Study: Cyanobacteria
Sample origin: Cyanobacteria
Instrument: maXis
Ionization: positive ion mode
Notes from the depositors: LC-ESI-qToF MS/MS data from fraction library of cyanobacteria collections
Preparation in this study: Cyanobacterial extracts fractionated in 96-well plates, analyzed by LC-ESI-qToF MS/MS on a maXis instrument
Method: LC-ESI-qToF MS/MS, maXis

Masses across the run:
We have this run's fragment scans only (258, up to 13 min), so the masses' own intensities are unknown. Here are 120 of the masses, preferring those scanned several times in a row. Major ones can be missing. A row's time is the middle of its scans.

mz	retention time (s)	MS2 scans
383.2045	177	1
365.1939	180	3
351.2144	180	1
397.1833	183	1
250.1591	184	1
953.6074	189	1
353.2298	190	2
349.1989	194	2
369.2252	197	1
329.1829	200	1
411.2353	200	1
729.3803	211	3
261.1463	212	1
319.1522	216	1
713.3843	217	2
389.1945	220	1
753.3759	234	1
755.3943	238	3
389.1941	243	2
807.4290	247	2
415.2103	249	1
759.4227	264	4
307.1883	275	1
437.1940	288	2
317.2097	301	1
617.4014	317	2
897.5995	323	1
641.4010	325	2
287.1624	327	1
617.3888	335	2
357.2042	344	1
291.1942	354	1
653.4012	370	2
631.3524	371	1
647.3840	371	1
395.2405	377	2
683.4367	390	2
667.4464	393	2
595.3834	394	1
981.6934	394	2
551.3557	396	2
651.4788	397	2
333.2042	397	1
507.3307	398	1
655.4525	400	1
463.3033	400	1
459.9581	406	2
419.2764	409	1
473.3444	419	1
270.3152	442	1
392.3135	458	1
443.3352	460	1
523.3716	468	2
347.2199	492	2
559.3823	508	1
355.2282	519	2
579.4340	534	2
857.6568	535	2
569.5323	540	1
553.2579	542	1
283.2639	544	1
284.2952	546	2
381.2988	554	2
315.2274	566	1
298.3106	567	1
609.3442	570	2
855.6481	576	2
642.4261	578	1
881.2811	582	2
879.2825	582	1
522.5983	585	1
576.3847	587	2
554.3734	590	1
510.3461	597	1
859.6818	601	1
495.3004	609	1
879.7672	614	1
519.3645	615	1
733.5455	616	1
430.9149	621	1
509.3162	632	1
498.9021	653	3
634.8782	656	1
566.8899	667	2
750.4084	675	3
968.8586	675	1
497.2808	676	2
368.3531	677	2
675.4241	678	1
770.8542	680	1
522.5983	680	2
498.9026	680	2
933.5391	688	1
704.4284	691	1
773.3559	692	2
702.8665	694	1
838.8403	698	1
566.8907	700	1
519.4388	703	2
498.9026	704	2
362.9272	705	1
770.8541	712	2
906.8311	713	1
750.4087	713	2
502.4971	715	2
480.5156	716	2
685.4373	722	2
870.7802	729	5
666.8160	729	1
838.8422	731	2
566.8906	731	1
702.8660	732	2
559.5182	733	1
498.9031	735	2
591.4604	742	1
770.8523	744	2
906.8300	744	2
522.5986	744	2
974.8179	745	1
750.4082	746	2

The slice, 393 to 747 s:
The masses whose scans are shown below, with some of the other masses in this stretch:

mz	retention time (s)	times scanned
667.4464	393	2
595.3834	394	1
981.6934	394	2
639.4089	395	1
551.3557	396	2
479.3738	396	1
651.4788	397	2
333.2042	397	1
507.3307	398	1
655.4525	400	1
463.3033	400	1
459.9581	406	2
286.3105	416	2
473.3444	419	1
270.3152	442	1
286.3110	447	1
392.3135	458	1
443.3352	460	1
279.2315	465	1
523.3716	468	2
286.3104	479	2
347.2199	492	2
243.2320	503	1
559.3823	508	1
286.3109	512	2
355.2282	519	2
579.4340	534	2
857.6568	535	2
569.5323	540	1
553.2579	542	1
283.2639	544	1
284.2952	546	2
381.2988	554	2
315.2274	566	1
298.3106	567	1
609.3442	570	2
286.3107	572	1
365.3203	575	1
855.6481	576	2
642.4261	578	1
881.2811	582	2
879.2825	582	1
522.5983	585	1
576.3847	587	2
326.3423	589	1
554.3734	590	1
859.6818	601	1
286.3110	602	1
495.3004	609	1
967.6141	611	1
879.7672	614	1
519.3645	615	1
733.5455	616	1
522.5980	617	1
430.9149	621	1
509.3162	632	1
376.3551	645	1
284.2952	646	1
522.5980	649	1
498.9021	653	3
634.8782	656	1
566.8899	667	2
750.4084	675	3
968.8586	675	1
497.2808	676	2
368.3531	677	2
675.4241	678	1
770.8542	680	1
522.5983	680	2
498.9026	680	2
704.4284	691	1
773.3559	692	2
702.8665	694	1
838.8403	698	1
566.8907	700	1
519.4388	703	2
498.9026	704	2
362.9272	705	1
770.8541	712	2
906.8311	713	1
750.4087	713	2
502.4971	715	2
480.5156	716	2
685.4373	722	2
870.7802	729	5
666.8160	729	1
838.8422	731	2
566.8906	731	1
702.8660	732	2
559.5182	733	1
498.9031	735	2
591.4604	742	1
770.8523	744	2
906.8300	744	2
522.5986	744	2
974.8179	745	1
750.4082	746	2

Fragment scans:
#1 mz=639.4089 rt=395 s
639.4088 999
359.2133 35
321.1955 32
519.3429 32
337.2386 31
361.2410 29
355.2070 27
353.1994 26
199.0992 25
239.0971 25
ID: Best ion formula, uncertain: C33H60NaO10+. Another ion of the same compound would help confirm this. Estimated probability 0.60.
Peak formulas, by exact mass: 639.4088: C33H60NaO10+ precursor; 355.2070: C17H32NaO6+; 353.1994: C19H29O6+

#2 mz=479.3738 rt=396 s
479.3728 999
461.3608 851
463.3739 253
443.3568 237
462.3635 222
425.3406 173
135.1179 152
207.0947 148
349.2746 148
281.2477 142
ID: Best ion formula, uncertain: C29H51O5+. Estimated probability 0.63.
Ranked candidates for C29H50O5 [M+H]+: Homocastasterone, CCC(C(C)C)C(O)C(O)C(C)C1CCC2C3CC(=O)C4CC(O)C(O)CC4(C)C3CCC12C: 18%; CCC(C(C)C)C(O)C(O)C(C)C1CCC2C3CC(=O)C4(O)CC(O)CCC4(C)C3CCC12C: 13%; CC(C)C(C)C(O)C(O)C(C)C1CCC2C3CCC(=O)C4CC(O)C(O)CC4(C)C3CCC12C: 8%; CC(C)C(C)C(O)C(O)C(C)C1CCC2C3CC(=O)CC4CC(O)C(O)CC4(C)C3CCC12C: 5%; not listed: 56%
Peak formulas, by exact mass: 479.3728: C29H51O5+ precursor; 461.3608: C29H49O4+ loss of H2O; 443.3568: C29H47O3+ loss of 2 H2O; 425.3406: C29H45O2+ loss of 3 H2O; 349.2746: C22H37O3+; 281.2477: C18H33O2+; 135.1179: C10H15+

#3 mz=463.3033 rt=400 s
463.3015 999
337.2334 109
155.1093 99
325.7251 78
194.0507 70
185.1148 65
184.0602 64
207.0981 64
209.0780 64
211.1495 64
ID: Best ion formula, uncertain: C25H44NaO6+. Another ion of the same compound would help confirm this.

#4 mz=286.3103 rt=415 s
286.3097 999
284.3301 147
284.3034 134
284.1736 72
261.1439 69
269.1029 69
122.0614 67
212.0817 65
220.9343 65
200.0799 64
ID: Composition C18H40NO+; not identified further. This scan alone may not settle the call.

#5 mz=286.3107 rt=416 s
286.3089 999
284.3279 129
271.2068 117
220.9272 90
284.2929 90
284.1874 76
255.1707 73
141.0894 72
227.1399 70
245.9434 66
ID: Best ion formula, uncertain: C18H40NO+. This scan alone may not settle the call.

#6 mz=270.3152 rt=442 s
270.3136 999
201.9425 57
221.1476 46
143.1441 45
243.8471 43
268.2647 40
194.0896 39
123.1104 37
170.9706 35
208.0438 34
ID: Best ion formula, uncertain: C18H40N+.

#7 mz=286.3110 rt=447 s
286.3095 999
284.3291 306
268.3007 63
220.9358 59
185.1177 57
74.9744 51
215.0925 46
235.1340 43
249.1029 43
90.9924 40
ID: Best ion formula, uncertain: C18H40NO+. This scan alone may not settle the call.

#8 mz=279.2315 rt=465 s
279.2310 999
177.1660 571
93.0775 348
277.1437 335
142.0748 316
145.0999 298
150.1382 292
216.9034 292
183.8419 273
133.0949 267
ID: Composition C18H31O2+; not identified further. This scan alone may not settle the call. Some main peaks are unassigned, so the spectrum may be mixed.

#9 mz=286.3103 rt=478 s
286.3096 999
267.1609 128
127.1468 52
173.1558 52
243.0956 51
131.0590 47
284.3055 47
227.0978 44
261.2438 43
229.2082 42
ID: Best ion formula, uncertain: C18H40NO+. This scan alone may not settle the call.

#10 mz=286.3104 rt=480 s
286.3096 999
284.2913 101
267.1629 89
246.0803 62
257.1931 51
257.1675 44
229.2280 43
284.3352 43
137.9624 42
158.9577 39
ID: Best ion formula, uncertain: C18H40NO+. This scan alone may not settle the call.

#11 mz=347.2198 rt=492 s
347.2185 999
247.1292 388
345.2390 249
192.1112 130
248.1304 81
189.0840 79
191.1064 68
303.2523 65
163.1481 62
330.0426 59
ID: Best ion formula, uncertain: C19H32NaO4+. Another ion of the same compound would help confirm this.

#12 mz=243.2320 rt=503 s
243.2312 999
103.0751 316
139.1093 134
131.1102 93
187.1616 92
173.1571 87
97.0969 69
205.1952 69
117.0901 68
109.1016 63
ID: C15H31O2+; most likely C15H30O2 as [M+H]+. No structure assigned.

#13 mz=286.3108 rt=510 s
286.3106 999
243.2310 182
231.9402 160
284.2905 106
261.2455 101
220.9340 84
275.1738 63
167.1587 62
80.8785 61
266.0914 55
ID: Best ion formula, uncertain: C18H40NO+. This scan alone may not settle the call.

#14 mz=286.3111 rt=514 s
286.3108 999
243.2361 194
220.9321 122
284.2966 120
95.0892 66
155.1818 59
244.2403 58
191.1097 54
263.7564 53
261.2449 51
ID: Best ion formula, uncertain: C18H40NO+. This scan alone may not settle the call.

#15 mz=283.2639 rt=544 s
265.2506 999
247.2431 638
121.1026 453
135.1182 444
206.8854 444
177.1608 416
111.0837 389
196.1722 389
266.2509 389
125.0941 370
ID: Composition C18H35O2+; not identified further. Estimated probability 0.98.
Peak formulas, by exact mass: 265.2506: C18H33O+ loss of H2O; 247.2431: C18H31+ loss of 2 H2O; 135.1182: C10H15+; 121.1026: C9H13+

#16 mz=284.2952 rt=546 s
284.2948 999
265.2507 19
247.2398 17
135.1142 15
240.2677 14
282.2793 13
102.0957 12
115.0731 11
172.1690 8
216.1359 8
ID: Best ion formula, uncertain: C18H38NO+.

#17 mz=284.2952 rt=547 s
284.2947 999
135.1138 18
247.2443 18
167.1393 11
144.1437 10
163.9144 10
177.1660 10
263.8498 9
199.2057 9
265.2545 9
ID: Best ion formula, uncertain: C18H38NO+.

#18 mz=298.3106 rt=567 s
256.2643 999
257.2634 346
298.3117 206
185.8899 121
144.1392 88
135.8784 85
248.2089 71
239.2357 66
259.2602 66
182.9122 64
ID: C19H40NO+; most likely C19H39NO as [M+H]+. No structure assigned. This scan alone may not settle the call. Estimated probability 0.86.
Peak formulas, by exact mass: 298.3117: C19H40NO+ precursor; 256.2643: C16H34NO+ loss of C3H6; 239.2357: C16H31O+ loss of C3H9N; 144.1392: C8H18NO+

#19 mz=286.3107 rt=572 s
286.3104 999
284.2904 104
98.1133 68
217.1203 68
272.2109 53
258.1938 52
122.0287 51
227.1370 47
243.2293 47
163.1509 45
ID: Composition C18H40NO+; not identified further. This scan alone may not settle the call.

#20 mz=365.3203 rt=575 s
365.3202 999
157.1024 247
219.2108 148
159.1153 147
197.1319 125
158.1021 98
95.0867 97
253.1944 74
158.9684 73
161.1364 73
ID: Best ion formula, uncertain: C27H41+.

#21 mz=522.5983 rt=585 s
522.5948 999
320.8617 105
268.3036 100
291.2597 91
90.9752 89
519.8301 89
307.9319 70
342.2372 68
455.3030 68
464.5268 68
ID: Best ion formula, uncertain: C36H76N+. This scan alone may not settle the call.

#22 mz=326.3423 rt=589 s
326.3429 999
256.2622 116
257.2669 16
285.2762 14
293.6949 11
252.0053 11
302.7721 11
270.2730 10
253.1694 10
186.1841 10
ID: [M+H]+ of C21H43NO; probably amylamine-C16:0, CCCCCCCCCCCCCCCC(=O)NCCCCC or a near isomer. Estimated probability 0.75.
Ranked candidates for C21H43NO [M+H]+: amylamine-C16:0, CCCCCCCCCCCCCCCC(=O)NCCCCC: 21%; not listed: 79%
Peak formulas, by exact mass: 326.3429: C21H44NO+ precursor; 256.2622: C16H34NO+ loss of C5H10; 186.1841: C11H24NO+

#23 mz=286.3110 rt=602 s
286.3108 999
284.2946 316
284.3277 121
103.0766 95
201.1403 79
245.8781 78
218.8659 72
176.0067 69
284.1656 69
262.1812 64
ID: Composition C18H40NO+; not identified further. This scan alone may not settle the call.

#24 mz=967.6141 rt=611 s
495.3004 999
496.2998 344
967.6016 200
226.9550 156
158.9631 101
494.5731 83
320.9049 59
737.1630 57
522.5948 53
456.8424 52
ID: C58H90NaO6P2+; most likely C29H45O3P as [2M+Na]+. No structure assigned. Another ion of the same compound would help confirm this. Estimated probability 0.81.

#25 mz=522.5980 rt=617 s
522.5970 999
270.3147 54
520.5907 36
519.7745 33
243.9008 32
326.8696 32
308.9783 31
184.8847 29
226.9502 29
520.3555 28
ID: Best ion formula, uncertain: C36H76N+.

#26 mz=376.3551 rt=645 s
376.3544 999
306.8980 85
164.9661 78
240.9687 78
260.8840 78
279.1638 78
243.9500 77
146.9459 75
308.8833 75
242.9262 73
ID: Best ion formula, uncertain: C23H47NNaO+. Another ion of the same compound would help confirm this.

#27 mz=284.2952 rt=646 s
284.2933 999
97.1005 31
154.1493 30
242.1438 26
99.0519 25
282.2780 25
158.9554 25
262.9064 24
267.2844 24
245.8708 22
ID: Best ion formula, uncertain: C18H38NO+.

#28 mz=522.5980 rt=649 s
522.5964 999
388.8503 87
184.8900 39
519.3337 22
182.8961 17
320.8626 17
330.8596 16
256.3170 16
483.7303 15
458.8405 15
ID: Best ion formula, uncertain: C36H76N+. This scan alone may not settle the call.

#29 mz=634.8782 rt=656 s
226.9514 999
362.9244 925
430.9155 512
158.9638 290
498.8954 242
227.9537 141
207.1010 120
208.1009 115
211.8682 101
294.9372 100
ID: Likely salt cluster ion. This scan alone may not settle the call. Estimated probability 0.63.

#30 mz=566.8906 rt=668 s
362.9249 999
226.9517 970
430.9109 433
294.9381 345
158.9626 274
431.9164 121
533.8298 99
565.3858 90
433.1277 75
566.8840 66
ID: Likely salt cluster ion. Estimated probability 0.80.

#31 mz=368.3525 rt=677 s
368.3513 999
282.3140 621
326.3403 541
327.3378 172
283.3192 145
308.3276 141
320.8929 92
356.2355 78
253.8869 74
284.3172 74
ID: Best ion formula, uncertain: C23H46NO2+. Estimated probability 0.64.
Peak formulas, by exact mass: 368.3513: C23H46NO2+ precursor; 326.3403: C21H44NO+ loss of C2H2O; 308.3276: C21H42N+ loss of C2H4O2; 282.3140: C19H40N+ loss of C4H6O2

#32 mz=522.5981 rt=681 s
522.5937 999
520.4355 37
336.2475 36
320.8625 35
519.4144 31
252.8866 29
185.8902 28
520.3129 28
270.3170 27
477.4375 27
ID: Best ion formula, uncertain: C36H76N+. This scan alone may not settle the call.

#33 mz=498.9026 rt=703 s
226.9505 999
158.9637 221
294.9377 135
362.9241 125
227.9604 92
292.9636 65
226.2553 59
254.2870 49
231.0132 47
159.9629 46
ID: Likely salt cluster ion. Estimated probability 0.80.

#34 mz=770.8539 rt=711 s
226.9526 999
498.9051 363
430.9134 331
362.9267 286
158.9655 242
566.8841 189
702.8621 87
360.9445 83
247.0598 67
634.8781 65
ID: Likely salt cluster ion. Estimated probability 0.90.

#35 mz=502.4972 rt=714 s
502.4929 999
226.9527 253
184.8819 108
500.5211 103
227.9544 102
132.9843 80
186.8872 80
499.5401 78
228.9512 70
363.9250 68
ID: Best ion formula, uncertain: C32H65NNaO+. Another ion of the same compound would help confirm this.

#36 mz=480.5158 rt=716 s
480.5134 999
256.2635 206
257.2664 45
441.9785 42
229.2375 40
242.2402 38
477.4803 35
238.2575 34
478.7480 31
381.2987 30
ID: C32H66NO+; most likely C32H65NO as [M+H]+. No structure assigned.

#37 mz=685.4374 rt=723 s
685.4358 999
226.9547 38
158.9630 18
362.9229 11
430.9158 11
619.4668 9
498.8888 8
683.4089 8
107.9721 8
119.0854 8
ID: Composition C42H63NaO4P+; not identified further. Another ion of the same compound would help confirm this.

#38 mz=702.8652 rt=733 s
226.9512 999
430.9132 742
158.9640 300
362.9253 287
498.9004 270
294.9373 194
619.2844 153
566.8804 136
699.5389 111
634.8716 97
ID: Likely salt cluster ion. Estimated probability 0.91.

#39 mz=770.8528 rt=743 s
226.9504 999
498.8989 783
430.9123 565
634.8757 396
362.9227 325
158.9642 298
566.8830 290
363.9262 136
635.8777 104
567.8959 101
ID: Likely salt cluster ion. Estimated probability 0.90.

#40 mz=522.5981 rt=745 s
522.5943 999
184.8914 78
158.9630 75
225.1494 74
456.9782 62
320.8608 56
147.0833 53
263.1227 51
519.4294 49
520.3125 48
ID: Best ion formula, uncertain: C36H76N+. This scan alone may not settle the call.

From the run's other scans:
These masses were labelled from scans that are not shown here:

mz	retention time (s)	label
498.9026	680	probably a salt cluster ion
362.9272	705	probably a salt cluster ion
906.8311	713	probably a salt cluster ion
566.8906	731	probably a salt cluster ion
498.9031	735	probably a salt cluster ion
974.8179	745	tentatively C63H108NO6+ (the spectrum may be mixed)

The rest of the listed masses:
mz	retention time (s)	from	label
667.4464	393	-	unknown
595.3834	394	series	probably a PEG-type polymer or detergent, in a series 44.026 Da apart in neutral mass
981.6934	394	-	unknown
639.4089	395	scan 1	tentatively C33H60NaO10+, in a PEG-type series, so probably a contaminant
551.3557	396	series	probably a PEG-type polymer or detergent, in a series 44.026 Da apart in neutral mass
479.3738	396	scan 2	tentatively C29H51O5+
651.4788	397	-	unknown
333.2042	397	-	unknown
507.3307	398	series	probably a PEG-type polymer or detergent, in a series 44.026 Da apart in neutral mass
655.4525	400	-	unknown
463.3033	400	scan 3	tentatively C25H44NaO6+, in a PEG-type series, so probably a contaminant
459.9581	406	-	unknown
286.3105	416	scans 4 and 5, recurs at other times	probably C18H40NO+ (perhaps background, or a peak's tail)
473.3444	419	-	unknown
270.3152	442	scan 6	tentatively C18H40N+
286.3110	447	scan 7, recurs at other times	tentatively C18H40NO+ (perhaps background, or a peak's tail)
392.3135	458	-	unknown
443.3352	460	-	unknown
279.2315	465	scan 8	probably C18H31O2+ (the spectrum may be mixed)
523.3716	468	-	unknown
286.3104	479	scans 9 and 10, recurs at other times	tentatively C18H40NO+ (perhaps background, or a peak's tail)
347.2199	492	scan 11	tentatively C19H32NaO4+
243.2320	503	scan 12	probably C15H30O2 [M+H]+
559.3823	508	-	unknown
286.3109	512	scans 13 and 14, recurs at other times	tentatively C18H40NO+ (perhaps background, or a peak's tail)
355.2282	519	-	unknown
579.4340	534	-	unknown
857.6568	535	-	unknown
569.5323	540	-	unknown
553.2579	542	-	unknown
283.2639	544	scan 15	C18H35O2+
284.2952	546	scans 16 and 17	tentatively C18H38NO+
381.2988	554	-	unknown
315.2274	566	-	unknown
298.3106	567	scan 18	probably C19H39NO [M+H]+
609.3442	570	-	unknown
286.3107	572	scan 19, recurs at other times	probably C18H40NO+ (perhaps background, or a peak's tail)
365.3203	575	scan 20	tentatively C27H41+
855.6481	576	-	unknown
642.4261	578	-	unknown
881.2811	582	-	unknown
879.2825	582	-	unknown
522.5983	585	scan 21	tentatively C36H76N+
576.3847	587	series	probably a PEG-type polymer or detergent, in a series 44.026 Da apart in neutral mass
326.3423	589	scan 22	likely amylamine-C16:0 or an isomer, C21H43NO [M+H]+, usually a lab contaminant
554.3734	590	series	probably a PEG-type polymer or detergent, in a series 44.026 Da apart in neutral mass
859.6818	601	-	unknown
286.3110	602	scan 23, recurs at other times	probably C18H40NO+ (perhaps background, or a peak's tail)
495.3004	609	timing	probably [M+Na]+ of the molecule that gives 967.6141 (C29H45O3P)
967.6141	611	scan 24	probably C29H45O3P [2M+Na]+
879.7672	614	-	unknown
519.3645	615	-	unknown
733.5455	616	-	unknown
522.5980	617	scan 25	tentatively C36H76N+
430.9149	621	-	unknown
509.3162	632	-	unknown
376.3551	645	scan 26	tentatively C23H47NNaO+
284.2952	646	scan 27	tentatively C18H38NO+
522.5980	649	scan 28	tentatively C36H76N+
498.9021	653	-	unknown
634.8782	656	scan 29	probably a salt cluster ion
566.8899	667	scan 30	probably a salt cluster ion
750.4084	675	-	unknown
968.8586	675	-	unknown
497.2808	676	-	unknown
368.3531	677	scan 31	tentatively C23H46NO2+
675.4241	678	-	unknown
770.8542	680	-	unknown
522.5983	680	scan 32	tentatively C36H76N+
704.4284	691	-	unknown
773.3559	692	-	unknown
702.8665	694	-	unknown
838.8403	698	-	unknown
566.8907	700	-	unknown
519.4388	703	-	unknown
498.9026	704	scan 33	probably a salt cluster ion
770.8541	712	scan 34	probably a salt cluster ion
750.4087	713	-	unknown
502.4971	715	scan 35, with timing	probably [M+Na]+ of the molecule that gives 480.5156 (C32H65NO)
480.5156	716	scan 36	probably C32H65NO [M+H]+
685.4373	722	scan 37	probably C42H63NaO4P+
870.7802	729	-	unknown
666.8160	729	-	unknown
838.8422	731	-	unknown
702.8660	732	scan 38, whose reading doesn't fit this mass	unknown
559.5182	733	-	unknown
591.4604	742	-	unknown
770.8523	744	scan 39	probably a salt cluster ion
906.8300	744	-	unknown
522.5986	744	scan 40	tentatively C36H76N+
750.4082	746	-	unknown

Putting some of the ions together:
- At 611 s, 2 masses probably come from one molecule, C29H45O3P: 967.6141 [2M+Na]+ and 495.3004 [M+Na]+.
- At 716 s, 2 masses probably come from one molecule, C32H65NO: 480.5156 [M+H]+ and 502.4971 [M+Na]+.